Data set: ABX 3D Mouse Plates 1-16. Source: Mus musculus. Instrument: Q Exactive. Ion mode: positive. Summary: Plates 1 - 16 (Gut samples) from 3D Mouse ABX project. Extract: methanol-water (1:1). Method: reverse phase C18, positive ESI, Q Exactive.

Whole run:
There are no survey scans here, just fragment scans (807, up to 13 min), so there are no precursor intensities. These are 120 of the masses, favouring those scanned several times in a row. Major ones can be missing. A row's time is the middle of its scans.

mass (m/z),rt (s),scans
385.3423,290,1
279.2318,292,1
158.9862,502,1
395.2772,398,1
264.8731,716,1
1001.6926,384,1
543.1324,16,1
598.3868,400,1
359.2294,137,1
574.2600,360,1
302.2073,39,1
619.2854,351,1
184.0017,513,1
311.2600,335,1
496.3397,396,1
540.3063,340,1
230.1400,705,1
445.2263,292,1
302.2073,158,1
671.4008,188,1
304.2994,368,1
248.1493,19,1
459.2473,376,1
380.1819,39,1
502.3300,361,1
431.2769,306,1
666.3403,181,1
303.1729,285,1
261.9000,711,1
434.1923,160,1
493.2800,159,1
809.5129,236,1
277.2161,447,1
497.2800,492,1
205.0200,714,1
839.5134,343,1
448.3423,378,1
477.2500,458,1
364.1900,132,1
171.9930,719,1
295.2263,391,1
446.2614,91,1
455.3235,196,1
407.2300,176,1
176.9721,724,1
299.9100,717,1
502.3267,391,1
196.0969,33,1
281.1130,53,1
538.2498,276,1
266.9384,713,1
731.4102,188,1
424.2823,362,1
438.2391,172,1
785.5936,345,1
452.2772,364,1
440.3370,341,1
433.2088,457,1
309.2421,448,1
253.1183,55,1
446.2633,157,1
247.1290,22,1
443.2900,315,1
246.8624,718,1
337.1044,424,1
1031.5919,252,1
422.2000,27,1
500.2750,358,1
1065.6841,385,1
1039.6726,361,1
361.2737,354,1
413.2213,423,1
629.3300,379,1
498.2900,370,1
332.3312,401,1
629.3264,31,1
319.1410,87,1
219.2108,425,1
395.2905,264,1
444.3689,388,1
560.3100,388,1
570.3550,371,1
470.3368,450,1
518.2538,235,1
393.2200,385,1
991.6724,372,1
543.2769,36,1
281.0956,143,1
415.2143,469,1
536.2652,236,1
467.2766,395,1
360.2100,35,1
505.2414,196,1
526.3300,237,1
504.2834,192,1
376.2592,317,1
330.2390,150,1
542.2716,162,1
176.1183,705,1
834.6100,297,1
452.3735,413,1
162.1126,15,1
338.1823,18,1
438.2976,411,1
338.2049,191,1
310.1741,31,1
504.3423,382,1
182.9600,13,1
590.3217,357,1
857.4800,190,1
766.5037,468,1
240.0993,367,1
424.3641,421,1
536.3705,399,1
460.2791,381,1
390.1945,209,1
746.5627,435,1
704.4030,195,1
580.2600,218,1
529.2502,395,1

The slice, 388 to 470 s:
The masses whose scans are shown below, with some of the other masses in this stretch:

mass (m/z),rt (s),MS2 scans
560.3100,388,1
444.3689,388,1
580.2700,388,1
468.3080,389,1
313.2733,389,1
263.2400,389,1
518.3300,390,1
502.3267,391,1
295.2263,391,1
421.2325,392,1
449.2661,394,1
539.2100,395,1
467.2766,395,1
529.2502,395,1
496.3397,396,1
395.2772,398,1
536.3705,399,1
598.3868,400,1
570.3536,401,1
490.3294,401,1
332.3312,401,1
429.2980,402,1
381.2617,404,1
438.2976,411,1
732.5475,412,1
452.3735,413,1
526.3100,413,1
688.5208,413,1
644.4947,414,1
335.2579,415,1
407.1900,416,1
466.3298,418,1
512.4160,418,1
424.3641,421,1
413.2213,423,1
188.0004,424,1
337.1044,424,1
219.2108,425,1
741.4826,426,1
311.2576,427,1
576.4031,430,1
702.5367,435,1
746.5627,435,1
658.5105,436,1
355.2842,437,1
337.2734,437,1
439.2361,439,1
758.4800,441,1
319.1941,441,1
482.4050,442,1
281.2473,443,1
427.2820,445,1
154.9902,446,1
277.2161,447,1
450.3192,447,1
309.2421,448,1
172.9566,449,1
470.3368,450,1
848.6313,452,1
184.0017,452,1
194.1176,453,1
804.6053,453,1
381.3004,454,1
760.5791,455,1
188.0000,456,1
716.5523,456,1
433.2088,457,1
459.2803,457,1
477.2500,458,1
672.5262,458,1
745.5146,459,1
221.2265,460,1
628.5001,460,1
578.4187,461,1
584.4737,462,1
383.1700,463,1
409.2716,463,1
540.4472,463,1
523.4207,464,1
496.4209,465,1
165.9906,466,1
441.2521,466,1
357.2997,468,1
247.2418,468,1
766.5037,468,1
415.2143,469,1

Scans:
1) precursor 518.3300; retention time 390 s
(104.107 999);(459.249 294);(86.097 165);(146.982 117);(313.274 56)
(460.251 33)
Fragments with one fitting formula: 104.107 C5H14NO+, 86.097 C5H12N+. Often a marker: 104.107 (choline), 86.097 (leucine or isoleucine immonium); isomers are possible. Candidate ion formulas, none certain: C30H48NO4S+ 0.27.

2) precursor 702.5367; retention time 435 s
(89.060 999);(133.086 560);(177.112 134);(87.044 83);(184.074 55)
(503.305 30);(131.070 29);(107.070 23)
Ion C35H76NO12+, likely [M+NH4]+ of C35H72O12; structure open. Estimated probability 0.86. Likely class: Organooxygen compounds.
Possible structures for C35H72O12 [M+NH4]+ (probability): 46% CCCCCCCCCCCCCOCCOCCOCCOCCOCCOCCOCCOCCOCCOCCOCCO; 4% CC(C)CCCCCCCCCCOCCOCCOCCOCCOCCOCCOCCOCCOCCOCCOCCO; 50% not listed
Peaks: 87.044 C4H7O2+; 89.060 C4H9O2+; 133.086 C6H13O3+; 177.112 C8H17O4+

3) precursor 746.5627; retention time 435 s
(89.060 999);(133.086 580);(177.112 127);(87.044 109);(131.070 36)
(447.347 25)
Ion C37H80NO13+, likely [M+NH4]+ of C37H76O13; structure open. Estimated probability 0.90. Likely class: Organooxygen compounds.
Possible structures for C37H76O13 [M+NH4]+ (probability): 46% CCCCCCCCCCCCCOCCOCCOCCOCCOCCOCCOCCOCCOCCOCCOCCOCCO; 4% CC(C)CCCCCCCCCCOCCOCCOCCOCCOCCOCCOCCOCCOCCOCCOCCOCCO; 50% not listed
Peaks: 87.044 C4H7O2+; 89.060 C4H9O2+; 133.086 C6H13O3+; 177.112 C8H17O4+

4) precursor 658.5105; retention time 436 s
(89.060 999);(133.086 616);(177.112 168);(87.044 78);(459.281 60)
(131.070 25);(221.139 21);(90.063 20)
Ion C33H72NO11+, likely [M+NH4]+ of C33H68O11; structure open. Estimated probability 0.78. Likely class: Organooxygen compounds.
Possible structures for C33H68O11 [M+NH4]+ (probability): 23% C13-Alcohol-10-ethoxylate, CCCCCCCCCCCCCOCCOCCOCCOCCOCCOCCOCCOCCOCCOCCO; 20% CCCCCCCCCCCC(C)OCCOCCOCCOCCOCCOCCOCCOCCOCCOCCO; 5% CC(C)CCCCCCCCCCOCCOCCOCCOCCOCCOCCOCCOCCOCCOCCO; 52% not listed
Peaks: 87.044 C4H7O2+; 89.060 C4H9O2+; 133.086 C6H13O3+; 177.112 C8H17O4+; 459.281 C20H43O11+

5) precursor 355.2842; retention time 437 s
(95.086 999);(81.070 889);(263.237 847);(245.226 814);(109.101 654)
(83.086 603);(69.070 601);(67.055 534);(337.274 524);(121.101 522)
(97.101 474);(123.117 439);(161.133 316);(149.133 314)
Ion C21H39O4+, likely [M+H]+ of C21H38O4; structure open. Estimated probability 0.97.
Peaks: 67.055 C5H7+; 69.070 C5H9+; 81.070 C6H9+; 83.086 C6H11+; 95.086 C7H11+; 97.101 C7H13+; 109.101 C8H13+; 121.101 C9H13+; 123.117 C9H15+; 149.133 C11H17+; 161.133 C12H17+; 245.226 C18H29+; 263.237 C18H31O+ (loss of C3H8O3); 337.274 C21H37O3+ (loss of H2O)

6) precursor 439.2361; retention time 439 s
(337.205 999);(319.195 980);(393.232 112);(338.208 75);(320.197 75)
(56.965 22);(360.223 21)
Losses from the precursor: CH2O2 to 393.232. Candidate ion formulas, none certain: C23H36ClN2O4+ 0.17.

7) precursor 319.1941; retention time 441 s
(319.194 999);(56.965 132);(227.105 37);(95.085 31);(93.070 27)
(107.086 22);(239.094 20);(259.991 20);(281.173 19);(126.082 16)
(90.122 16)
Fragments with one fitting formula: 107.086 C8H11+, 95.085 C7H11+, 93.070 C7H9+.

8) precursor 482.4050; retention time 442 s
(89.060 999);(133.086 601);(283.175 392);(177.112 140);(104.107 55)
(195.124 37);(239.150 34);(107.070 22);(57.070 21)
Ion C25H56NO7+, likely [M+NH4]+ of C25H52O7; structure open. Estimated probability 0.89. Likely class: Organooxygen compounds.
Possible structures for C25H52O7 [M+NH4]+ (probability): 27% CCCCCCCCCCCCCOCCOCCOCCOCCOCCOCCO; 8% CCCCCCCCCCCC(C)OCCOCCOCCOCCOCCOCCO (in silico); 65% not listed
Peaks: 283.175 C12H27O7+

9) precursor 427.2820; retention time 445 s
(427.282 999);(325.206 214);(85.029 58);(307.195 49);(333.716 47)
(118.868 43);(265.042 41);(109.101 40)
Composition C25H40NaO4+; not identified further. Another ion of the same compound would help confirm this.

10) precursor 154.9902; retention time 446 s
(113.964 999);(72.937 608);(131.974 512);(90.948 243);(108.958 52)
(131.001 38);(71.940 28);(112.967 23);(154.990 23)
Reads as inorganic or metal-containing ion. Estimated probability 0.80.

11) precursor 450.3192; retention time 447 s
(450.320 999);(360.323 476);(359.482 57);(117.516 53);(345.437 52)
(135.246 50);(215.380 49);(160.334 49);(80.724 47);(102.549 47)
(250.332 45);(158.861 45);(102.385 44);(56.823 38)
Tentative composition C24H45NNaO5+. This scan alone may not settle the call. Estimated probability 0.72.

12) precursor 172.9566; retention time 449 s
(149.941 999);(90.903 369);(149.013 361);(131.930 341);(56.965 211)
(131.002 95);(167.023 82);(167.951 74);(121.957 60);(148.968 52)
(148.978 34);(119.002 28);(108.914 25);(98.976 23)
Reads as inorganic or metal-containing ion. Estimated probability 0.80.

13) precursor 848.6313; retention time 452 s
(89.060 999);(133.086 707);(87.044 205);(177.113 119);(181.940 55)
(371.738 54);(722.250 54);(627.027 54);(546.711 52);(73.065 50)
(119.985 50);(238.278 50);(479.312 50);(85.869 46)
Ion C42H90NO15+, likely [M+NH4]+ of C42H86O15; structure open. Estimated probability 0.76. Likely class: Organooxygen compounds.
Possible structures for C42H86O15 [M+NH4]+ (probability): 47% CCCCCCCCCCCCCCOCCOCCOCCOCCOCCOCCOCCOCCOCCOCCOCCOCCOCCOCCO; 53% not listed
Peaks: 73.065 C4H9O+; 87.044 C4H7O2+; 89.060 C4H9O2+; 133.086 C6H13O3+; 177.113 C8H17O4+

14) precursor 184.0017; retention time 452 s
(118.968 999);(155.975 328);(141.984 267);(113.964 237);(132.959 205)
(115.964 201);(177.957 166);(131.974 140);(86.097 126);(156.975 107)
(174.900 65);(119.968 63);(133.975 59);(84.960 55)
Reads as inorganic or metal-containing ion. Estimated probability 0.80.

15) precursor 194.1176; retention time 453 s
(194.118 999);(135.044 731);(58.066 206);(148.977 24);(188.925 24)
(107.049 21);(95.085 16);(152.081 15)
[M]+ of C11H16NO2; best candidate, uncertain: (4-carboxyphenyl)methyl-trimethylazanium, C[N+](C)(C)Cc1ccc(C(=O)O)cc1. Estimated probability 0.58.
Possible structures for C11H16NO2 [M]+ (probability): 58% (4-carboxyphenyl)methyl-trimethylazanium, C[N+](C)(C)Cc1ccc(C(=O)O)cc1; 6% (3-carboxyphenyl)methyl-trimethylazanium, C[N+](C)(C)Cc1cccc(C(=O)O)c1; 36% not listed
Peaks: 58.066 C3H8N+; 135.044 C8H7O2+ (loss of C3H9N); 194.118 C11H16NO2+ (precursor)

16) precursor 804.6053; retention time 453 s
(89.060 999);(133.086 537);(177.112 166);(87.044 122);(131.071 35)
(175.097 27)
Fragments with one fitting formula: 133.086 C6H13O3+, 89.060 C4H9O2+, 87.044 C4H7O2+. Often a marker: 133.086 (polyethylene glycol unit), 89.060 (polyethylene glycol unit); isomers are possible.

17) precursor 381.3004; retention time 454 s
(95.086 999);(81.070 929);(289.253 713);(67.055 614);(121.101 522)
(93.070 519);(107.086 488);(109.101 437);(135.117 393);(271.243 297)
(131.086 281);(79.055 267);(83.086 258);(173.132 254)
Ion C23H41O4+, likely [M+H]+ of C23H40O4; structure open. Estimated probability 0.97. Likely class: Glycerolipids.
Peaks: 67.055 C5H7+; 79.055 C6H7+; 81.070 C6H9+; 83.086 C6H11+; 93.070 C7H9+; 95.086 C7H11+; 107.086 C8H11+; 109.101 C8H13+; 121.101 C9H13+; 131.086 C10H11+; 135.117 C10H15+; 173.132 C13H17+; 271.243 C20H31+; 289.253 C20H33O+ (loss of C3H8O3)

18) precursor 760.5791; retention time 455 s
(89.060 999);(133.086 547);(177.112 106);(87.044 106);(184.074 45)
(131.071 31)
Tentatively CCCCCCCCCCCCCCOCCOCCOCCOCCOCCOCCOCCOCCOCCOCCOCCOCCO or a related isomer (C38H78O13, [M+NH4]+). Estimated probability 0.65. Likely class: Organooxygen compounds.
Peaks: 87.044 C4H7O2+; 89.060 C4H9O2+; 133.086 C6H13O3+; 177.112 C8H17O4+

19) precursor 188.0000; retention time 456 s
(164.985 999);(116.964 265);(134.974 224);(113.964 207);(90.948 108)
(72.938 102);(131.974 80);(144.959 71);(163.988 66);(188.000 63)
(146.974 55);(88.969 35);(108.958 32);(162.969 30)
Reads as inorganic or metal-containing ion. Estimated probability 0.80.

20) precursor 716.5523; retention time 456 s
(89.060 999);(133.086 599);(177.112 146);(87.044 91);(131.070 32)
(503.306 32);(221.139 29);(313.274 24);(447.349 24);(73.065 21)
Ion C36H78NO12+, likely [M+NH4]+ of C36H74O12; structure open. Estimated probability 0.77. Likely class: Organooxygen compounds.
Possible structures for C36H74O12 [M+NH4]+ (probability): 46% CCCCCCCCCCCCCCOCCOCCOCCOCCOCCOCCOCCOCCOCCOCCOCCO; 54% not listed
Peaks: 87.044 C4H7O2+; 89.060 C4H9O2+; 133.086 C6H13O3+; 177.112 C8H17O4+

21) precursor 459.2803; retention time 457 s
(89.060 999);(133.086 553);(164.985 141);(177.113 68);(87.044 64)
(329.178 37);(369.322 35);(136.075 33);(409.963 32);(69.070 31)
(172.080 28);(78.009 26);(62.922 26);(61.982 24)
[M+H]+ of C20H42O11; best candidate, uncertain: decaethylene glycol, OCCOCCOCCOCCOCCOCCOCCOCCOCCOCCO. Estimated probability 0.55. Likely class: Organooxygen compounds.
Possible structures for C20H42O11 [M+H]+ (probability): 55% decaethylene glycol, OCCOCCOCCOCCOCCOCCOCCOCCOCCOCCO; 45% not listed
Peaks: 87.044 C4H7O2+; 89.060 C4H9O2+; 133.086 C6H13O3+; 177.113 C8H17O4+

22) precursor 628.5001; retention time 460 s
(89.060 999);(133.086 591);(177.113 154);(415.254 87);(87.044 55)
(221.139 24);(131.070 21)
Tentatively CCCCCCCCCCCCCCOCCOCCOCCOCCOCCOCCOCCOCCOCCO or a related isomer (C32H66O10, [M+NH4]+). Estimated probability 0.66. Likely class: Organooxygen compounds.
Peaks: 87.044 C4H7O2+; 89.060 C4H9O2+; 133.086 C6H13O3+; 177.113 C8H17O4+; 415.254 C18H39O10+

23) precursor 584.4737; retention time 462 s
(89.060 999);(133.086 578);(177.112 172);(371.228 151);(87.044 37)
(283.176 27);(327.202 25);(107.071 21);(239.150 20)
Tentatively CCCCCCCCCCCCCCOCCOCCOCCOCCOCCOCCOCCOCCO or a related isomer (C30H62O9, [M+NH4]+). Estimated probability 0.60. Likely class: Organooxygen compounds.
Peaks: 89.060 C4H9O2+; 133.086 C6H13O3+; 177.112 C8H17O4+; 371.228 C16H35O9+

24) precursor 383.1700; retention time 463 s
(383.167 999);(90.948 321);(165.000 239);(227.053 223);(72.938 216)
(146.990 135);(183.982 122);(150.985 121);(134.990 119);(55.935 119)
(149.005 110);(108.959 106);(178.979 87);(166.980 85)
Probably not a sample metabolite as such: iron adduct ion, FeC13H33N3O6+. This scan alone may not settle the call. Estimated probability 0.79.

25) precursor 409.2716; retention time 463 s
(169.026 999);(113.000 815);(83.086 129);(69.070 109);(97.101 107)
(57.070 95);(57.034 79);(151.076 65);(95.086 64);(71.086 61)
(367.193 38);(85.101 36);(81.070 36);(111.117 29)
Ion C20H42O6P+, likely [M+H]+ of C20H41O6P; structure open. Estimated probability 0.90.
Possible structures for C20H41O6P [M+H]+ (probability): 19% CCCCCCCCCCCCCCCC1OCC(COP(=O)(O)OC)O1 (in silico); 81% not listed
Peaks: 57.034 C3H5O+; 57.070 C4H9+; 69.070 C5H9+; 71.086 C5H11+; 83.086 C6H11+; 95.086 C7H11+; 97.101 C7H13+; 113.000 CH6O4P+; 151.076 C9H11O2+; 169.026 C4H10O5P+

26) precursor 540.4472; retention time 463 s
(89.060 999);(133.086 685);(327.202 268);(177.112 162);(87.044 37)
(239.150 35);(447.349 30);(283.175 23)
Tentatively CCCCCCCCCCCCCCOCCOCCOCCOCCOCCOCCOCCO or a related isomer (C28H58O8, [M+NH4]+). Estimated probability 0.61. Likely class: Organooxygen compounds.
Peaks: 327.202 C14H31O8+

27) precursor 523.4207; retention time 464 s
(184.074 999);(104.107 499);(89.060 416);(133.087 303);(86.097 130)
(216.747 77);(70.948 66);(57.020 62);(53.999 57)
Elutes with scan 26, and together they fit one molecule, C28H58O8, as [M+NH4]+ there and [M+H]+ here. From this scan alone: Fragments with one fitting formula: 133.087 C6H13O3+, 104.107 C5H14NO+, 89.060 C4H9O2+, 86.097 C5H12N+. Often a marker: 133.087 (polyethylene glycol unit), 104.107 (choline), 89.060 (polyethylene glycol unit); isomers are possible.

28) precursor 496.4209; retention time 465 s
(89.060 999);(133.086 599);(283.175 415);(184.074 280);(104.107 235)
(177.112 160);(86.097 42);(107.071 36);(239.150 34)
Tentative composition C26H58NO7+. This scan alone may not settle the call. Estimated probability 0.90.
Peaks: 283.175 C12H27O7+

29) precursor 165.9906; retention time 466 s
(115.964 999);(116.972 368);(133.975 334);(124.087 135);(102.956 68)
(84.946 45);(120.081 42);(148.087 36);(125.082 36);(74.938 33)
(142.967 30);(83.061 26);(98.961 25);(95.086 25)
Reads as inorganic or metal-containing ion. Estimated probability 0.80.

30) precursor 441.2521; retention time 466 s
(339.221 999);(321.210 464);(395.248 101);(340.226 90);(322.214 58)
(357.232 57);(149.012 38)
Losses from the precursor: CH2O2 to 395.248. Candidate ion formulas, none certain: C20H43O6P2+ 0.15; C21H37N4O4S+ 0.11.

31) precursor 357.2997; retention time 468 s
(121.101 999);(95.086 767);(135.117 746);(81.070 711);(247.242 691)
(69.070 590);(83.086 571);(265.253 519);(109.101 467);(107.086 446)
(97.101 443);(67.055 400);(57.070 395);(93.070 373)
Tentatively the lipid MG 18:1 (C21H40O4, [M+H]+). Estimated probability 0.51.
Peaks: 57.070 C4H9+; 67.055 C5H7+; 69.070 C5H9+; 81.070 C6H9+; 83.086 C6H11+; 93.070 C7H9+; 95.086 C7H11+; 97.101 C7H13+; 107.086 C8H11+; 109.101 C8H13+; 121.101 C9H13+; 135.117 C10H15+; 247.242 C18H31+; 265.253 C18H33O+ (loss of C3H8O3)

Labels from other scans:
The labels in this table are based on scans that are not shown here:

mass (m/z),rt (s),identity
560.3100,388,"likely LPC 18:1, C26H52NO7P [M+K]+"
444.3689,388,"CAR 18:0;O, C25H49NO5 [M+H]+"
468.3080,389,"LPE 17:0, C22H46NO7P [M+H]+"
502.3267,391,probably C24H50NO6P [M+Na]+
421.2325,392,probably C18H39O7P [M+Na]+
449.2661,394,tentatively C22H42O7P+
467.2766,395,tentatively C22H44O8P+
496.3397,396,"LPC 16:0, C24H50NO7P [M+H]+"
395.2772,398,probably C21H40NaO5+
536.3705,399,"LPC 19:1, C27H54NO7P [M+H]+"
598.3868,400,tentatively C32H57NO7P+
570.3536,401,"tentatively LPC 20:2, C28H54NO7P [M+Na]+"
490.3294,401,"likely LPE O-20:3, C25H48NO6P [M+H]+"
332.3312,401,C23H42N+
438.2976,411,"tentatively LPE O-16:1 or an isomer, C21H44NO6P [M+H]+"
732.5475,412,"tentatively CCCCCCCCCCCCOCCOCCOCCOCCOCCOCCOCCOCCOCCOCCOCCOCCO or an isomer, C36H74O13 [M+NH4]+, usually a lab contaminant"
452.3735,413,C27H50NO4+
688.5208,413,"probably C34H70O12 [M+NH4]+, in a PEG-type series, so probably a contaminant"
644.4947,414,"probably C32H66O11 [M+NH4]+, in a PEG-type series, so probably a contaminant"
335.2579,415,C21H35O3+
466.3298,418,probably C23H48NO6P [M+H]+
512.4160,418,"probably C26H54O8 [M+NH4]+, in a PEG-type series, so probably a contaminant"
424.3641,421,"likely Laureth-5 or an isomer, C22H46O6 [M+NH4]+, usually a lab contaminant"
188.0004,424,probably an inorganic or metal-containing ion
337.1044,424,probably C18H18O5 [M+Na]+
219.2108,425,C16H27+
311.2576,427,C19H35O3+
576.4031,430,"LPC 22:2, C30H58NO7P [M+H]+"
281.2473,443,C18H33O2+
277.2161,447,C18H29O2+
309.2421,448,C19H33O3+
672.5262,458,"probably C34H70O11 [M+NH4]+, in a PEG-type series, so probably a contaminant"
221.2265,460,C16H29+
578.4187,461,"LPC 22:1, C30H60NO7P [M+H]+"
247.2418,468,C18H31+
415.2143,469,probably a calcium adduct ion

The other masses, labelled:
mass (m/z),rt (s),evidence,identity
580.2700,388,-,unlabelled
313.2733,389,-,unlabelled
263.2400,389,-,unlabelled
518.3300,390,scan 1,unlabelled
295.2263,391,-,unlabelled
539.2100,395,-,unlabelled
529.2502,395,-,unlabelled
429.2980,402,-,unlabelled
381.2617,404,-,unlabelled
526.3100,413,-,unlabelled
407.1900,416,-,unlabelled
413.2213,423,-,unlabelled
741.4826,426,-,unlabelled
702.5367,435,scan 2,probably C35H72O12 [M+NH4]+
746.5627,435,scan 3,probably C37H76O13 [M+NH4]+
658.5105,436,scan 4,probably C33H68O11 [M+NH4]+
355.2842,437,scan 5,probably C21H38O4 [M+H]+
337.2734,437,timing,probably [M+H-H2O]+ of the molecule that gives 355.2842 (C21H38O4)
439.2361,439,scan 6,unlabelled
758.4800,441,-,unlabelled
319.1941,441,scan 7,unlabelled
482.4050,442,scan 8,probably C25H52O7 [M+NH4]+
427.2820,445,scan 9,probably C25H40NaO4+
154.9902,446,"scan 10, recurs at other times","probably an inorganic or metal-containing ion (perhaps background, or a peak's tail)"
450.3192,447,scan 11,tentatively C24H45NNaO5+
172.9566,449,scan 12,probably an inorganic or metal-containing ion
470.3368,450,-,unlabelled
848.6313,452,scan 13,"probably C42H86O15 [M+NH4]+, in a PEG-type series, so probably a contaminant"
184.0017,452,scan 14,probably an inorganic or metal-containing ion
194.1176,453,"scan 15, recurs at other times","tentatively (4-carboxyphenyl)methyl-trimethylazanium, C11H16NO2 [M]+, usually a lab contaminant (perhaps background, or a peak's tail)"
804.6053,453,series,"likely an ethoxylated polymer, in a series with steps of C2H4O"
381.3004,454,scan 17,probably C23H40O4 [M+H]+
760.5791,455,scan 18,"tentatively CCCCCCCCCCCCCCOCCOCCOCCOCCOCCOCCOCCOCCOCCOCCOCCOCCO or an isomer, C38H78O13 [M+NH4]+, usually a lab contaminant"
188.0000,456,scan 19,probably an inorganic or metal-containing ion
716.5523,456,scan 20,"probably C36H74O12 [M+NH4]+, in a PEG-type series, so probably a contaminant"
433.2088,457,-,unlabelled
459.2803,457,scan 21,"tentatively decaethylene glycol, C20H42O11 [M+H]+, usually a lab contaminant"
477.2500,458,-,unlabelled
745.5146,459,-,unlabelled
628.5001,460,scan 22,"tentatively CCCCCCCCCCCCCCOCCOCCOCCOCCOCCOCCOCCOCCOCCO or an isomer, C32H66O10 [M+NH4]+, usually a lab contaminant"
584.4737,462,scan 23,"tentatively CCCCCCCCCCCCCCOCCOCCOCCOCCOCCOCCOCCOCCO or an isomer, C30H62O9 [M+NH4]+, usually a lab contaminant"
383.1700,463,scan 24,probably an iron adduct ion
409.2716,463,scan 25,probably C20H41O6P [M+H]+
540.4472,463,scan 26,"tentatively CCCCCCCCCCCCCCOCCOCCOCCOCCOCCOCCOCCO or an isomer, C28H58O8 [M+NH4]+, usually a lab contaminant"
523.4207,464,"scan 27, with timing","probably [M+H]+ of the molecule that gives 540.4472 (tentatively CCCCCCCCCCCCCCOCCOCCOCCOCCOCCOCCOCCO or an isomer), usually a lab contaminant"
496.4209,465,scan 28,"tentatively C26H58NO7+, in a PEG-type series, so probably a contaminant"
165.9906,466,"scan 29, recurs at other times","probably an inorganic or metal-containing ion (perhaps background, or a peak's tail)"
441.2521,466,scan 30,unlabelled
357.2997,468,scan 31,"tentatively MG 18:1, C21H40O4 [M+H]+"
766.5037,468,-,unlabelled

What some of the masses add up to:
- At 437 s, 2 masses probably come from one molecule, C21H38O4: 355.2842 [M+H]+ and 337.2734 [M+H-H2O]+.
- At 463 s, 2 masses probably come from one molecule, tentatively CCCCCCCCCCCCCCOCCOCCOCCOCCOCCOCCOCCO or an isomer (C28H58O8), usually a lab contaminant: 540.4472 [M+NH4]+ and 523.4207 [M+H]+.